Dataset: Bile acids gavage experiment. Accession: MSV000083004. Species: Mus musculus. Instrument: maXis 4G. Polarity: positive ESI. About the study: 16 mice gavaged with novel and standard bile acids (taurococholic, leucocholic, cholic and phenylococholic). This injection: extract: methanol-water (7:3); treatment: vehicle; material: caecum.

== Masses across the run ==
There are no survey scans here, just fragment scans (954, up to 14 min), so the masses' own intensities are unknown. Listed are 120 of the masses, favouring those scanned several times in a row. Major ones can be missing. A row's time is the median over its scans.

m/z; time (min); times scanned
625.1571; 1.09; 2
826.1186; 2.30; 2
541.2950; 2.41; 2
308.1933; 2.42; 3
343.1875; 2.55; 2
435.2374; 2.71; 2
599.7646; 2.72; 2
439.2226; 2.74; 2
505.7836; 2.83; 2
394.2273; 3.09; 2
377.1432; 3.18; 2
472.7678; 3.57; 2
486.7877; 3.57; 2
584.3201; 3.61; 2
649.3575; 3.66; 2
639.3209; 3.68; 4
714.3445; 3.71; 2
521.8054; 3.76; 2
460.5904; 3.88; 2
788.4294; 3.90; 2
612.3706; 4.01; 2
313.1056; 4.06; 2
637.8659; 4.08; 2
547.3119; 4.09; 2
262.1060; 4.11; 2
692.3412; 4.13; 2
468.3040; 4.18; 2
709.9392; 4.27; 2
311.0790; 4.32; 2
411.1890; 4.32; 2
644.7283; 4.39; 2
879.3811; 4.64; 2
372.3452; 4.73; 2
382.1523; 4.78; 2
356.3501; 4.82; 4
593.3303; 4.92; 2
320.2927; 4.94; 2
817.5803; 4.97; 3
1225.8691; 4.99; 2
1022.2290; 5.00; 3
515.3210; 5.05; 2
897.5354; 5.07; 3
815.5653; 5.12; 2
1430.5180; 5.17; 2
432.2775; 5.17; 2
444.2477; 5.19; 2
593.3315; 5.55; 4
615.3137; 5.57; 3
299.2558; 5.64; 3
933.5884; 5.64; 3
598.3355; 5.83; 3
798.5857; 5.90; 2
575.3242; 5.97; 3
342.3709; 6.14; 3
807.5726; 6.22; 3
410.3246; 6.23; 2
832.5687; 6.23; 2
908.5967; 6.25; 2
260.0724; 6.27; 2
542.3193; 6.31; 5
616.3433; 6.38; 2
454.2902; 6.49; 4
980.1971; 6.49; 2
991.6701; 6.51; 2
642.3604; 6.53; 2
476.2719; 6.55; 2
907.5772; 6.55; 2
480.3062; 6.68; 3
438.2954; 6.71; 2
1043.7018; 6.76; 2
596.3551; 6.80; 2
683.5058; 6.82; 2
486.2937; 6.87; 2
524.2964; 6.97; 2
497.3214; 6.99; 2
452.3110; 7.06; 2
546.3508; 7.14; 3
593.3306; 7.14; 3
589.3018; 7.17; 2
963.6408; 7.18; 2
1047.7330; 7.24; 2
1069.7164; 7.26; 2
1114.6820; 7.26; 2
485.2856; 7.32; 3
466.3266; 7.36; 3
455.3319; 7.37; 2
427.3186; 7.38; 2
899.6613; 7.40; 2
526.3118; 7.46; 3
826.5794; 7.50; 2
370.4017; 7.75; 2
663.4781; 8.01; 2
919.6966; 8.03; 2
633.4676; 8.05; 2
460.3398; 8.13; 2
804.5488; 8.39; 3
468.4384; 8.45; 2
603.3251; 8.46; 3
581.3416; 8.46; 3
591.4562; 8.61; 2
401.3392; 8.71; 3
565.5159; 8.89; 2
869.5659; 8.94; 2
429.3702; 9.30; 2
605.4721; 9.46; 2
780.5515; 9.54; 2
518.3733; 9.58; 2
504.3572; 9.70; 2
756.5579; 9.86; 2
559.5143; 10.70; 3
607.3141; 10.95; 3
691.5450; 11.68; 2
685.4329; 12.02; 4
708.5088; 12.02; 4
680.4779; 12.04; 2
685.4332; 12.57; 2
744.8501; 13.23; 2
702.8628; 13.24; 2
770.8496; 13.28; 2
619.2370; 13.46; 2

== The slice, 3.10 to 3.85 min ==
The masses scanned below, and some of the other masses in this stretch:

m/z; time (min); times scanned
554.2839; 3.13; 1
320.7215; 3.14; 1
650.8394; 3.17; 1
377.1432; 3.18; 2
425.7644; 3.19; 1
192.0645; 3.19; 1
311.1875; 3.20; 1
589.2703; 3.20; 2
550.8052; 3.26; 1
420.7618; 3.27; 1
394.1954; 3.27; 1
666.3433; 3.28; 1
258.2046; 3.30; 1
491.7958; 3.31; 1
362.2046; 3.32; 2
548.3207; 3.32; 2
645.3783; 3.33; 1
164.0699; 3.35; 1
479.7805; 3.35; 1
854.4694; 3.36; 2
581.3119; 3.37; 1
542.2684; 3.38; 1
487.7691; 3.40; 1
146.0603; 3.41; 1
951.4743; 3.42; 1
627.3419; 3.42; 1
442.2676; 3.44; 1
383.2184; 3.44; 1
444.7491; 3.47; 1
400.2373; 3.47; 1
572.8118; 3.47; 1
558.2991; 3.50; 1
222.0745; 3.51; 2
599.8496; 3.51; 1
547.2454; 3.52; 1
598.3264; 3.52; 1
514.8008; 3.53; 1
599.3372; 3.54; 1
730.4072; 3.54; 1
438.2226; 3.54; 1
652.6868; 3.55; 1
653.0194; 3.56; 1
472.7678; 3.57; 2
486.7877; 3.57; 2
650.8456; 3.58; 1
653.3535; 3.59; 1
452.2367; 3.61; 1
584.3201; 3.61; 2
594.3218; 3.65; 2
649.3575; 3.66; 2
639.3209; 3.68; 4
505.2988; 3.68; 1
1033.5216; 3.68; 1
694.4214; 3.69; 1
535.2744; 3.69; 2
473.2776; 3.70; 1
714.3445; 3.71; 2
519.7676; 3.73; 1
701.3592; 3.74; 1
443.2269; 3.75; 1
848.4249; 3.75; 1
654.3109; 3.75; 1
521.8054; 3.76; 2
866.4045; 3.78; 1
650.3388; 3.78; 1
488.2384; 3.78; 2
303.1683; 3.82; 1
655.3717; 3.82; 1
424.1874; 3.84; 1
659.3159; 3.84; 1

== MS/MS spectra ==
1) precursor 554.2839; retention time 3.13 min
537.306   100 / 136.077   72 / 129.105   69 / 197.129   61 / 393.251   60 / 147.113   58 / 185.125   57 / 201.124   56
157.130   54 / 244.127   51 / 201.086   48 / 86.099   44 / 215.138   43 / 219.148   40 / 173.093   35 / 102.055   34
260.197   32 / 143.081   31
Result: Fragments with one fitting formula: 136.077 C8H10NO+, 102.055 C4H8NO2+. Formula: undetermined. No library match.

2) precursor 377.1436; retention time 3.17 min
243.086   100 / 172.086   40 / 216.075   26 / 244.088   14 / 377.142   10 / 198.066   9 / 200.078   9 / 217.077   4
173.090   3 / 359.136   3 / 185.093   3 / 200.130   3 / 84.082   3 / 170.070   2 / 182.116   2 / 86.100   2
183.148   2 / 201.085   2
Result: C17H20N4O6, [M+H]+: Riboflavin or an isomer (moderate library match). Cc1cc2nc3c(=O)[nH]c(=O)nc-3n(CC(O)C(O)C(O)CO)c2cc1C. Compound class: Organoheterocyclic compounds / Pteridines and derivatives.
Annotated peaks:
  m/z 170.070 C10H8N3+
  m/z 198.066 C11H8N3O+
  m/z 377.142 C17H21N4O6+ (precursor)

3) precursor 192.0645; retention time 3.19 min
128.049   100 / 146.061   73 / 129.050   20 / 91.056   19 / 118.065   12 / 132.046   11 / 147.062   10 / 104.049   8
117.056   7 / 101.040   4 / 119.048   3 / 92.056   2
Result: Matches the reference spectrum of (2-oxo-2,3-dihydro-1H-indol-3-yl)acetic acid. Formula C10H9NO3, ion [M+H]+, structure N1C(=O)C(CC(=O)O)c2ccccc21. Ambiguous: 2-oxo-1,2,3,4-tetrahydroquinoline-4-carboxylic acid (O=C1CC(C(=O)O)c2ccccc2N1) fits too. Class: Organoheterocyclic compounds / Indoles and derivatives.
Annotated peaks:
  m/z 91.056 C7H7+
  m/z 104.049 C7H6N+ (loss of C3H4O3)
  m/z 118.065 C8H8N+ (loss of C2H2O3)
  m/z 119.048 C8H7O+ (loss of C2H3NO2)
  m/z 128.049 C9H6N+ (loss of CH2O2 + H2O)
  m/z 146.061 C9H8NO+ (loss of CH2O2)

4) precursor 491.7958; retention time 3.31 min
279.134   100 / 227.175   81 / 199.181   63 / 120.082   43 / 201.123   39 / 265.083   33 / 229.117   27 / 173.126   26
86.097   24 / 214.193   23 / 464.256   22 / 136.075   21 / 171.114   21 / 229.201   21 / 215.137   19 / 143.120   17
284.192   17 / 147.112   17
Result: Fragments with one fitting formula: 147.112 C6H15N2O2+, 120.082 C8H10N+, 86.097 C5H12N+. Formula: undetermined. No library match.

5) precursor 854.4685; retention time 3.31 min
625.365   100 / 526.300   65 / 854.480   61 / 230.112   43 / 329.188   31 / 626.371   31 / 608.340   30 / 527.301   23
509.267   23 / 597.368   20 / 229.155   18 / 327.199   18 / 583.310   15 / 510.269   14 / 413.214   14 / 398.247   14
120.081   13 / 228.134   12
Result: Fragments with one fitting formula: 120.081 C8H10N+. Formula: undetermined. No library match.

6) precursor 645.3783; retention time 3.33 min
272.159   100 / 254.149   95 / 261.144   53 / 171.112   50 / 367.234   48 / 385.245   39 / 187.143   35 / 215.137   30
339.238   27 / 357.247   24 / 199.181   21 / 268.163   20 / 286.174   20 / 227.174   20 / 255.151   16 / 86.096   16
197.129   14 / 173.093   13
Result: Ion C29H53N6O10+, likely [M+H]+ of C29H52N6O10; structure open. Estimated probability 0.98.
Annotated peaks:
  m/z 86.096 C5H12N+
  m/z 173.093 C7H13N2O3+
  m/z 197.129 C10H17N2O2+
  m/z 199.181 C11H23N2O+
  m/z 261.144 C11H21N2O5+
  m/z 268.163 C8H22N5O5+
  m/z 286.174 C8H24N5O6+
  m/z 357.247 C12H33N6O6+

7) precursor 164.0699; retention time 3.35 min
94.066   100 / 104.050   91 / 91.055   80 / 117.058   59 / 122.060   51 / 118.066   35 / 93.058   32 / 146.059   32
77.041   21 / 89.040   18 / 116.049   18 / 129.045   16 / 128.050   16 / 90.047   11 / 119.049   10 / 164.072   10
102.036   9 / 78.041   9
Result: The ion is C9H10NO2+. Estimated probability 1.00.
Annotated peaks:
  m/z 91.055 C7H7+ (loss of C2H3NO2)
  m/z 94.066 C6H8N+ (loss of C3H2O2)
  m/z 104.050 C7H6N+ (loss of C2H4O2)
  m/z 116.049 C8H6N+ (loss of CH4O2)
  m/z 118.066 C8H8N+ (loss of CH2O2)
  m/z 119.049 C8H7O+ (loss of CH3NO)
  m/z 122.060 C7H8NO+ (loss of C2H2O)
  m/z 128.050 C9H6N+ (loss of 2 H2O)
  m/z 164.072 C9H10NO2+ (precursor)

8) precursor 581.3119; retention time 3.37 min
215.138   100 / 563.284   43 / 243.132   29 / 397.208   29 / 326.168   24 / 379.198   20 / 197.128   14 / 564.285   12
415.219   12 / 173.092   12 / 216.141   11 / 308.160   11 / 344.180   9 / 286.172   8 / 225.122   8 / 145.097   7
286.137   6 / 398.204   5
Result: Fragments with one fitting formula: 145.097 C6H13N2O2+. Tentative formulas, best first: C23H45N6O11+ 0.16. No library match.

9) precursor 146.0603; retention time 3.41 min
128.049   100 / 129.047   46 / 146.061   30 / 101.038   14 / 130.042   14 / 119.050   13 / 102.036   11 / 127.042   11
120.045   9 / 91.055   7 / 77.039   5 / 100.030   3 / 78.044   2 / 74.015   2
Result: The ion is C9H8NO+. Estimated probability 1.00.
Annotated peaks:
  m/z 77.039 C6H5+ (loss of C3H3NO)
  m/z 91.055 C7H7+ (loss of C2HNO)
  m/z 101.038 C8H5+ (loss of CH3NO)
  m/z 119.050 C8H7O+ (loss of HCN)
  m/z 120.045 C7H6NO+ (loss of C2H2)
  m/z 128.049 C9H6N+ (loss of H2O)
  m/z 146.061 C9H8NO+ (precursor)

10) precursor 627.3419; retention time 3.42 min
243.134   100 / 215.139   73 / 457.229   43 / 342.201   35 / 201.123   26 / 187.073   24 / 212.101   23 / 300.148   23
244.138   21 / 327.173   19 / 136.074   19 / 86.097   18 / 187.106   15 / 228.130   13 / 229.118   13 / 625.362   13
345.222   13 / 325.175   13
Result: Fragments with one fitting formula: 86.097 C5H12N+. Formula: undetermined. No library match.

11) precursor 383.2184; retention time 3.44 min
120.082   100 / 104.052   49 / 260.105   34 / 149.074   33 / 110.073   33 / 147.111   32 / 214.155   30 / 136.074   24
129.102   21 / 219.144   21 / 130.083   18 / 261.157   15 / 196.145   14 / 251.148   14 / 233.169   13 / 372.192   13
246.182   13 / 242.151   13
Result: Fragments with one fitting formula: 120.082 C8H10N+. Formula: undetermined. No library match.

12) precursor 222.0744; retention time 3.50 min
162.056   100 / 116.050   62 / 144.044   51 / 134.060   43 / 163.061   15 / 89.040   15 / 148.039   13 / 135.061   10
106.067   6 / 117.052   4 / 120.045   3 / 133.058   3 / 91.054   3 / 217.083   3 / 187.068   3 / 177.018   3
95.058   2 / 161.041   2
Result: Ion C11H12NO4+, likely [M+H]+ of C11H11NO4; structure open. Estimated probability 0.99. Class: Indoles and derivatives.
Chance of each structure for C11H11NO4 [M+H]+:
  3,5-dihydroxy-3-(2-oxopropyl)-1H-indol-2-one, CC(=O)CC1(O)C(=O)Nc2ccc(O)cc21: 22%
  Methyl 5-hydroxyoxindole-3-acetate, COC(=O)CC1C(=O)Nc2ccc(O)cc21: 16%
  (7-hydroxy-2-oxo-3,4-dihydro-1H-quinolin-3-yl) acetate, CC(=O)OC1Cc2ccc(O)cc2NC1=O: 3%
  something else: 59%
Annotated peaks:
  m/z 89.040 C7H5+
  m/z 116.050 C8H6N+
  m/z 134.060 C8H8NO+ (loss of C3H4O3)
  m/z 144.044 C9H6NO+ (loss of C2H6O3)
  m/z 148.039 C8H6NO2+ (loss of C3H6O2)
  m/z 162.056 C9H8NO2+ (loss of C2H4O2)

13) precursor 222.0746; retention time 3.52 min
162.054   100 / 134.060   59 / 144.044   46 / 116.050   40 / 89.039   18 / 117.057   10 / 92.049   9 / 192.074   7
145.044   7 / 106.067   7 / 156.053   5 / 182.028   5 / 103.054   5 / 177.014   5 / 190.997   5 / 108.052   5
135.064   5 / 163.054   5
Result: Ion C11H12NO4+, likely [M+H]+ of C11H11NO4; structure open. Estimated probability 0.98. Class: Indoles and derivatives.
Chance of each structure for C11H11NO4 [M+H]+:
  3,5-dihydroxy-3-(2-oxopropyl)-1H-indol-2-one, CC(=O)CC1(O)C(=O)Nc2ccc(O)cc21: 22%
  Methyl 5-hydroxyoxindole-3-acetate, COC(=O)CC1C(=O)Nc2ccc(O)cc21: 16%
  (7-hydroxy-2-oxo-3,4-dihydro-1H-quinolin-3-yl) acetate, CC(=O)OC1Cc2ccc(O)cc2NC1=O: 3%
  something else: 59%
Annotated peaks:
  m/z 89.039 C7H5+
  m/z 92.049 C6H6N+
  m/z 103.054 C8H7+
  m/z 116.050 C8H6N+
  m/z 134.060 C8H8NO+ (loss of C3H4O3)
  m/z 144.044 C9H6NO+ (loss of C2H6O3)
  m/z 162.054 C9H8NO2+ (loss of C2H4O2)

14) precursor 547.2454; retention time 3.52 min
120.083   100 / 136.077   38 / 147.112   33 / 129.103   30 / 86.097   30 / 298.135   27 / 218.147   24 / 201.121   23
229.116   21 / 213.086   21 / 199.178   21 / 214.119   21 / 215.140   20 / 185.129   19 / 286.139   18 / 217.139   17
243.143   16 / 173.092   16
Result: Fragments with one fitting formula: 136.077 C8H10NO+, 86.097 C5H12N+. Formula: undetermined. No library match.

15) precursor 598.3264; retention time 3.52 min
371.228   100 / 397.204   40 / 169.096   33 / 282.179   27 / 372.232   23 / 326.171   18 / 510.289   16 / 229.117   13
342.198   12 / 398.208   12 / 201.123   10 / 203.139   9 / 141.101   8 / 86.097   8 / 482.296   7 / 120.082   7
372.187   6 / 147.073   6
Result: Fragments with one fitting formula: 120.082 C8H10N+, 86.097 C5H12N+. Formula: undetermined. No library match.

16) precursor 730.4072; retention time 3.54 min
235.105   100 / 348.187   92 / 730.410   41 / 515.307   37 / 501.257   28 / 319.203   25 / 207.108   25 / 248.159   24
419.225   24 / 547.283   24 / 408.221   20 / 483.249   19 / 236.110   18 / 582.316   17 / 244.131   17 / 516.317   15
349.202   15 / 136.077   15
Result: Fragments with one fitting formula: 136.077 C8H10NO+. Formula: undetermined. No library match.

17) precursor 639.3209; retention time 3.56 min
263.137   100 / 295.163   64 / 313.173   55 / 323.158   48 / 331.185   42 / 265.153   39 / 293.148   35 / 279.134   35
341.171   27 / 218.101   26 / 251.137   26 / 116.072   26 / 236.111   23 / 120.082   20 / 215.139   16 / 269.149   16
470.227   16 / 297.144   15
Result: Best ion formula, uncertain: C30H47N4O11+. Estimated probability 0.64.
Chance of each structure for C30H46N4O11 [M+H]+:
  CC(C)CC(NC(=O)C(NCC(=O)C(O)C(O)C(O)CO)C(C)O)C(=O)NC(Cc1ccccc1)C(=O)N1CCCC1C(=O)O (in silico): 14%
  something else: 86%
Annotated peaks:
  m/z 116.072 C5H10NO2+
  m/z 120.082 C8H10N+
  m/z 215.139 C10H19N2O3+
  m/z 269.149 C13H21N2O4+
  m/z 279.134 C14H19N2O4+
  m/z 295.163 C10H23N4O6+
  m/z 297.144 C14H21N2O5+
  m/z 313.173 C10H25N4O7+
  m/z 323.158 C11H23N4O7+
  m/z 341.171 C16H25N2O6+

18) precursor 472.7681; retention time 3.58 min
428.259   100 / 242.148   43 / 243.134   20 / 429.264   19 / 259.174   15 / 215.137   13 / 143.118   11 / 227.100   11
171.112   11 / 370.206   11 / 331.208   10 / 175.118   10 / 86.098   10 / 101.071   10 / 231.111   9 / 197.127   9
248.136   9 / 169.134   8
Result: Fragments with one fitting formula: 101.071 C4H9N2O+, 86.098 C5H12N+. Formula: undetermined. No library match.

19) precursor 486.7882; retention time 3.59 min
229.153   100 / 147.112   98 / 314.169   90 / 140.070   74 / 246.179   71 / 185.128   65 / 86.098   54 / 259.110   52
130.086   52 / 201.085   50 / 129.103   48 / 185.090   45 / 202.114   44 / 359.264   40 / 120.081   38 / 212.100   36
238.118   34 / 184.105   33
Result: Fragments with one fitting formula: 147.112 C6H15N2O2+. Formula: undetermined. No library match.

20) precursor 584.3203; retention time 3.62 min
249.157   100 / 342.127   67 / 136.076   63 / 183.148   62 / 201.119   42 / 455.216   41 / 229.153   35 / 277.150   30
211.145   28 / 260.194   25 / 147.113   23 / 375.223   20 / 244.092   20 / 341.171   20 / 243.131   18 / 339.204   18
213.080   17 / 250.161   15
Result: Formula: undetermined. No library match.

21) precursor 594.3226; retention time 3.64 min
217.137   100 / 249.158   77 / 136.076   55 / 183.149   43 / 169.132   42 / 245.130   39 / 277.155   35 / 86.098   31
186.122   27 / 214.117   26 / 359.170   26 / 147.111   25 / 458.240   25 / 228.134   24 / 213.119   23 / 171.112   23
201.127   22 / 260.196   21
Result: Fragments with one fitting formula: 86.098 C5H12N+. Formula: undetermined. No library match.

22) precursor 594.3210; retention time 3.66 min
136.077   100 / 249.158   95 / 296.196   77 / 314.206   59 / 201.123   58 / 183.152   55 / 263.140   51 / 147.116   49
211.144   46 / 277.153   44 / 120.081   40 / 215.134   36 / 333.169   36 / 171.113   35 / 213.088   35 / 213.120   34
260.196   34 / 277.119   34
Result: Fragments with one fitting formula: 136.077 C8H10NO+, 120.081 C8H10N+. Formula: undetermined. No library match.

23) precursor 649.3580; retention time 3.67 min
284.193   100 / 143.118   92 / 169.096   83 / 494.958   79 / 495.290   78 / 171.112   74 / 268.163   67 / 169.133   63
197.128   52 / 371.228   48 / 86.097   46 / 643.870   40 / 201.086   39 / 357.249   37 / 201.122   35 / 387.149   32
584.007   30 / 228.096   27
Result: Fragments with one fitting formula: 86.097 C5H12N+. Formula: undetermined. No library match.

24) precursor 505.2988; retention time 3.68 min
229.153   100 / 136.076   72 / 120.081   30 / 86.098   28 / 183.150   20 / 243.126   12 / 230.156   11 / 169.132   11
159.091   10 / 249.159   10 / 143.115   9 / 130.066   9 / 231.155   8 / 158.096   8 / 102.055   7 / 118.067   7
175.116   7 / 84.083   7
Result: Ion C26H41N4O6+, likely [M+H]+ of C26H40N4O6; structure open. A better scan would help confirm this. Estimated probability 0.83.
Annotated peaks:
  m/z 102.055 C4H8NO2+
  m/z 120.081 C8H10N+
  m/z 130.066 C9H8N+
  m/z 136.076 C8H10NO+
  m/z 158.096 C11H12N+
  m/z 159.091 C10H11N2+
  m/z 183.150 C10H19N2O+
  m/z 229.153 C11H21N2O3+
  m/z 249.159 C14H21N2O2+

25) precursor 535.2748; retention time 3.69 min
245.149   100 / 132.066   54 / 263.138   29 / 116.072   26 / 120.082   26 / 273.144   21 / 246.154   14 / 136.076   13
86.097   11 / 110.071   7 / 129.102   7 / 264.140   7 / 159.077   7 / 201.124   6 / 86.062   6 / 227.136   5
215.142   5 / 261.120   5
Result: Best ion formula, uncertain: C26H39N4O8+. Estimated probability 0.69.
Annotated peaks:
  m/z 86.097 C5H12N+
  m/z 110.071 C5H8N3+
  m/z 116.072 C5H10NO2+
  m/z 120.082 C8H10N+
  m/z 129.102 C6H13N2O+
  m/z 132.066 C5H10NO3+
  m/z 136.076 C8H10NO+
  m/z 159.077 C6H11N2O3+
  m/z 201.124 C9H17N2O3+
  m/z 227.136 C6H19N4O5+
  m/z 245.149 C11H21N2O4+
  m/z 261.120 C9H17N4O5+
  m/z 263.138 C14H19N2O3+
  m/z 273.144 C12H21N2O5+

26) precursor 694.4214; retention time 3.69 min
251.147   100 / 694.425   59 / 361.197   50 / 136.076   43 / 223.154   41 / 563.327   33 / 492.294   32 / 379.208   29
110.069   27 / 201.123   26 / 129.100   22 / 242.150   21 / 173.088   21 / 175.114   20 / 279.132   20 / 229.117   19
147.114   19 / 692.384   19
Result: Ion C32H56N9O8+, likely [M+H]+ of C32H55N9O8; structure open. A better scan would help confirm this. Estimated probability 0.81.
Annotated peaks:
  m/z 136.076 C8H10NO+
  m/z 147.114 C6H15N2O2+
  m/z 201.123 C9H17N2O3+
  m/z 242.150 C11H20N3O3+
  m/z 251.147 C7H19N6O4+
  m/z 563.327 C26H43N8O6+
  m/z 694.425 C32H56N9O8+ (precursor)

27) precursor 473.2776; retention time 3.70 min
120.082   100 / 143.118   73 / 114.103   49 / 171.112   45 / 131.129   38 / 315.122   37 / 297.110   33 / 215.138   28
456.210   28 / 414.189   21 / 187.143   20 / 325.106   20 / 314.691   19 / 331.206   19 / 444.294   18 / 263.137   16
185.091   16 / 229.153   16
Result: Best ion formula, uncertain: C22H41N4O5S+. This spectrum alone may not be enough to confirm it. Estimated probability 0.54.
Annotated peaks:
  m/z 114.103 C5H12N3+
  m/z 120.082 C8H10N+
  m/z 131.129 C5H15N4+
  m/z 143.118 C7H15N2O+
  m/z 185.091 C8H13N2O3+
  m/z 215.138 C10H19N2O3+
  m/z 331.206 C16H31N2O3S+

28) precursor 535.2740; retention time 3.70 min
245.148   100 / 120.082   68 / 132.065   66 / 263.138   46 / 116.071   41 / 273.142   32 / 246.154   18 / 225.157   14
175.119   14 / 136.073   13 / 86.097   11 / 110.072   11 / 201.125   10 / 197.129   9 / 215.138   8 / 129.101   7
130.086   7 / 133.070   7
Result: Best ion formula, uncertain: C26H39N4O8+. Estimated probability 0.69.
Annotated peaks:
  m/z 86.097 C5H12N+
  m/z 110.072 C5H8N3+
  m/z 116.071 C5H10NO2+
  m/z 120.082 C8H10N+
  m/z 132.065 C5H10NO3+
  m/z 136.073 C3H10N3O3+
  m/z 175.119 C6H15N4O2+
  m/z 197.129 C10H17N2O2+
  m/z 201.125 C9H17N2O3+
  m/z 215.138 C10H19N2O3+
  m/z 225.157 C7H21N4O4+
  m/z 263.138 C14H19N2O3+
  m/z 273.142 C7H21N4O7+

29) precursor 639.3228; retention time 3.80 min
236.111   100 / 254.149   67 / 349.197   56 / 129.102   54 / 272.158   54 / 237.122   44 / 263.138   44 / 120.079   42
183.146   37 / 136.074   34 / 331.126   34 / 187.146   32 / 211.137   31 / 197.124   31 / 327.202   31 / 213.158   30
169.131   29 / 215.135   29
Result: Best ion formula, uncertain: C30H47N4O11+. A better scan would help confirm this. Estimated probability 0.60.
Chance of each structure for C30H46N4O11 [M+H]+:
  CC(C)CC(NC(=O)C(NCC(=O)C(O)C(O)C(O)CO)C(C)O)C(=O)NC(Cc1ccccc1)C(=O)N1CCCC1C(=O)O (in silico): 5%
  CCC(C)C(NC(=O)C(NCC(=O)C(O)C(O)C(O)CO)C(C)O)C(=O)NC(Cc1ccccc1)C(=O)N1CCCC1C(=O)O (in silico): 5%
  something else: 90%
Annotated peaks:
  m/z 129.102 C6H13N2O+
  m/z 197.124 C5H17N4O4+

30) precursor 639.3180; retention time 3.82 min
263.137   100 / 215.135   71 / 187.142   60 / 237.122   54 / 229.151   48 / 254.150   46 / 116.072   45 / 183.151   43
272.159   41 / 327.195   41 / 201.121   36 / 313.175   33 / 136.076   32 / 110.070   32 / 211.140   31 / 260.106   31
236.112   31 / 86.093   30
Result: Best ion formula, uncertain: C29H47N6O8S+. A better scan would help confirm this. Estimated probability 0.73.
Annotated peaks:
  m/z 116.072 C5H10NO2+
  m/z 136.076 C8H10NO+
  m/z 183.151 C10H19N2O+
  m/z 211.140 C6H19N4O4+
  m/z 254.150 C12H20N3O3+

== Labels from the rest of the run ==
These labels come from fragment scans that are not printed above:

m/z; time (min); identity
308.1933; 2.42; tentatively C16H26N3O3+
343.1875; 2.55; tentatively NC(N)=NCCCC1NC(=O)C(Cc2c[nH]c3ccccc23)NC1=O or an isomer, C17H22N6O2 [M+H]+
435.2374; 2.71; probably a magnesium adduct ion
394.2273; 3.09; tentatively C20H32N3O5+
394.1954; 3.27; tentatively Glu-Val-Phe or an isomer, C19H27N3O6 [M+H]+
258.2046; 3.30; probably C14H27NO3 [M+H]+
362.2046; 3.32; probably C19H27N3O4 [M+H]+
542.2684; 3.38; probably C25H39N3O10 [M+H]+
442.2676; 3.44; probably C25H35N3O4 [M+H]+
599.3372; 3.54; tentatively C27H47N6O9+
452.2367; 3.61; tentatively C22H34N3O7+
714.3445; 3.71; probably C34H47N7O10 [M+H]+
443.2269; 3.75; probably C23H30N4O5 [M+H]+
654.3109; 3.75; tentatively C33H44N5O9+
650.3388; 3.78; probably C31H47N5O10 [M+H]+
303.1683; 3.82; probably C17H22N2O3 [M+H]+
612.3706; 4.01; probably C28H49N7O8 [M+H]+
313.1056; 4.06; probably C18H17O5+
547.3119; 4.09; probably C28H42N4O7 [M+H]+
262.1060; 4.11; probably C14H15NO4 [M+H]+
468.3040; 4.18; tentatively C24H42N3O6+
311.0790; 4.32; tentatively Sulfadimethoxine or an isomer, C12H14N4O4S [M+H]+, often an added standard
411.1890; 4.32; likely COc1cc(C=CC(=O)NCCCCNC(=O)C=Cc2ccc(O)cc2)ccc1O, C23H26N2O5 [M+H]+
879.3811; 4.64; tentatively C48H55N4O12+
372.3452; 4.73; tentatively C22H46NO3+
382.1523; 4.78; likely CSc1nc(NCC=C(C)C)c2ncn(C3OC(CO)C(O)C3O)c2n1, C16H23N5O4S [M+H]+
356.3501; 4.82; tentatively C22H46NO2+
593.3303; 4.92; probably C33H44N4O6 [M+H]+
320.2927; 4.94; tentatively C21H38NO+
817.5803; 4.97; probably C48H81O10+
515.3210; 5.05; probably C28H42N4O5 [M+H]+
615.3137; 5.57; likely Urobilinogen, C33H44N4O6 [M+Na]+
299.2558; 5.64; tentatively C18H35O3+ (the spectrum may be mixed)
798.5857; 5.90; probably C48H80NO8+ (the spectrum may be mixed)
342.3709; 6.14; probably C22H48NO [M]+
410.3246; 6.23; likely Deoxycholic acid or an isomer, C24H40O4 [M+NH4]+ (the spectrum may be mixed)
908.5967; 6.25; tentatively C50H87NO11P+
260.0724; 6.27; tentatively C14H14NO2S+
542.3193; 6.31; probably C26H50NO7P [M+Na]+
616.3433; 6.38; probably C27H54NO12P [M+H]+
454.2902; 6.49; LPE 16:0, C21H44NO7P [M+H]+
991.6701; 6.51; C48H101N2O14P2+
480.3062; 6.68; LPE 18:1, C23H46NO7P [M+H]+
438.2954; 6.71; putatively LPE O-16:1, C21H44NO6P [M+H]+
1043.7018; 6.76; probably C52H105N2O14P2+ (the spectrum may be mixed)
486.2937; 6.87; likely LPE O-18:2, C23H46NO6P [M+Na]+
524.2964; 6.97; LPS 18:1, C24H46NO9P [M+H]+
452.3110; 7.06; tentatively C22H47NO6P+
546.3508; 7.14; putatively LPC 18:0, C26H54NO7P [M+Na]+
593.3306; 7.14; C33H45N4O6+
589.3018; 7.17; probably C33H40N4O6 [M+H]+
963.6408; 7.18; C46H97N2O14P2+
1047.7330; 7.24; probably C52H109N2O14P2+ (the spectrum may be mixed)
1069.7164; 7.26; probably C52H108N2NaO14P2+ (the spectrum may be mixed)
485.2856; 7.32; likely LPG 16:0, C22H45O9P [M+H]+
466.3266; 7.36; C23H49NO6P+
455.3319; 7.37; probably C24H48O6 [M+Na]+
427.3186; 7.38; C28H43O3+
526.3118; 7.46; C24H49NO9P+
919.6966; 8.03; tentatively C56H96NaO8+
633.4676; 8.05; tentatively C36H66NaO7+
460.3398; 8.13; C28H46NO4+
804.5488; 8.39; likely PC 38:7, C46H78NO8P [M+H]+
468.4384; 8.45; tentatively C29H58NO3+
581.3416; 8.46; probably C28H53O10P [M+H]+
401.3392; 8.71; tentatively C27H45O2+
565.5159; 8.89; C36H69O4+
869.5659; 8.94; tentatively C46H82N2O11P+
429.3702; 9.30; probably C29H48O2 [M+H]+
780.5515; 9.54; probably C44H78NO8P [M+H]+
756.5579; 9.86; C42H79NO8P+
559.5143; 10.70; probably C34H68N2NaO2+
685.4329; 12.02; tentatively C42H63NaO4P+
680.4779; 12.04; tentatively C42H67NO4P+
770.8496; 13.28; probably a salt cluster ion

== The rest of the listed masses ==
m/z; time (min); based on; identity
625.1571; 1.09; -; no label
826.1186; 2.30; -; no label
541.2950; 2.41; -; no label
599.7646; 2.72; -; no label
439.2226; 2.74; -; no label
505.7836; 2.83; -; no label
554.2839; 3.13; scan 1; no label
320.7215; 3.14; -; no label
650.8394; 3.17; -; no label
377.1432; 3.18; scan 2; tentatively Riboflavin or an isomer, C17H20N4O6 [M+H]+
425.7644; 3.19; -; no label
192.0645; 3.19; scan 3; putatively (2-oxo-2,3-dihydro-1H-indol-3-yl)acetic acid or an isomer, C10H9NO3 [M+H]+
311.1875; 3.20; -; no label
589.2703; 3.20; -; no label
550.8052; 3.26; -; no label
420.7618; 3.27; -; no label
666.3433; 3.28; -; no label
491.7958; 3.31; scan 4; no label
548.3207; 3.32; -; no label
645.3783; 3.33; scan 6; probably C29H52N6O10 [M+H]+
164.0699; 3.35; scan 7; C9H10NO2+
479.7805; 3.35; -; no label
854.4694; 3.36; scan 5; no label
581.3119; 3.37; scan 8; no label
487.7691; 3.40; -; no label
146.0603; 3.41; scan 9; C9H8NO+
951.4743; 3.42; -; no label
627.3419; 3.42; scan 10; no label
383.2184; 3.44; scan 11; no label
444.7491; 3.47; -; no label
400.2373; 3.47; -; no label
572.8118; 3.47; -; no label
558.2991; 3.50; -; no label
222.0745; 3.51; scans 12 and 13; probably C11H11NO4 [M+H]+
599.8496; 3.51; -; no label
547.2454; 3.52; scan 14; no label
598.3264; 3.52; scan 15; no label
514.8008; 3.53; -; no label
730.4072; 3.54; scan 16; no label
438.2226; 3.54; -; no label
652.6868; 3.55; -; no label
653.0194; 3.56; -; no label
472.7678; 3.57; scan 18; no label
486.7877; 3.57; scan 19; no label
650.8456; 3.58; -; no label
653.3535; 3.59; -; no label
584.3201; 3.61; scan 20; no label
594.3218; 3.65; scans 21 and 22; no label
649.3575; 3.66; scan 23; no label
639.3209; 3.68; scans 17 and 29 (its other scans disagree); tentatively C30H47N4O11+
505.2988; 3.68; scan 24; probably C26H40N4O6 [M+H]+
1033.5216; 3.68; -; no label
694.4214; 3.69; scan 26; probably C32H55N9O8 [M+H]+
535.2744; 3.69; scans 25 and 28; tentatively C26H39N4O8+
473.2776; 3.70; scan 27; tentatively C22H41N4O5S+
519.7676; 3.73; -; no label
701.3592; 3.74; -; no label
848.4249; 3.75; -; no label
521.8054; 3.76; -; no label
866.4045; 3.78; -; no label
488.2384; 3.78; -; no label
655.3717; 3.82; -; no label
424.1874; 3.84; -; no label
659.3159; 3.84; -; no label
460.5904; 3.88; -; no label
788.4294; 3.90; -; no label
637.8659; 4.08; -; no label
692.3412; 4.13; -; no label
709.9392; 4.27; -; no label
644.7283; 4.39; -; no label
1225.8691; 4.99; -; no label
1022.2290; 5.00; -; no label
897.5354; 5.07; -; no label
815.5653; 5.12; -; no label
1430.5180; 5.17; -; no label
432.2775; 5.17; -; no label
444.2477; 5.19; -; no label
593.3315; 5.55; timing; probably [M+H]+ of the molecule that gives 615.3137 (likely Urobilinogen)
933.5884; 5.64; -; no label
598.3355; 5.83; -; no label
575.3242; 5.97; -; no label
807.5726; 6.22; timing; probably [2M+Na]+ of the molecule that gives 410.3246 (likely Deoxycholic acid or an isomer)
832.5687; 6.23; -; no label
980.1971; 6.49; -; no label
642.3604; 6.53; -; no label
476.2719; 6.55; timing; probably [M+Na]+ of the molecule that gives 454.2902 (LPE 16:0)
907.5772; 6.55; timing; probably [2M+H]+ of the molecule that gives 454.2902 (LPE 16:0)
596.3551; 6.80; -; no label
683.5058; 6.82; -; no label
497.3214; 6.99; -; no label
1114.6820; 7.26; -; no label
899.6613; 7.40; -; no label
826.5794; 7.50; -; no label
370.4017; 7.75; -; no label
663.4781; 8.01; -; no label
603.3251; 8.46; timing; probably [M+Na]+ of the molecule that gives 581.3416 (C28H53O10P)
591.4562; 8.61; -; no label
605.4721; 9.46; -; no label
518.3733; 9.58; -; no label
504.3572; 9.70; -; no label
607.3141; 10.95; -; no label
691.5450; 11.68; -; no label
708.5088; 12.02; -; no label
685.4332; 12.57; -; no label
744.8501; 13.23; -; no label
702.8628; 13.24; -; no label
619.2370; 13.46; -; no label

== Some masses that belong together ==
- At 5.57 min, 2 masses probably come from one molecule, likely Urobilinogen (C33H44N4O6): 615.3137 [M+Na]+ and 593.3315 [M+H]+.
- At 6.23 min, 2 masses probably come from one molecule, likely Deoxycholic acid or an isomer (C24H40O4): 410.3246 [M+NH4]+ and 807.5726 [2M+Na]+.
- At 6.49 min, 3 masses probably come from one molecule, LPE 16:0 (C21H44NO7P): 454.2902 [M+H]+, 476.2719 [M+Na]+ and 907.5772 [2M+H]+.
- At 8.46 min, 2 masses probably come from one molecule, C28H53O10P: 581.3416 [M+H]+ and 603.3251 [M+Na]+.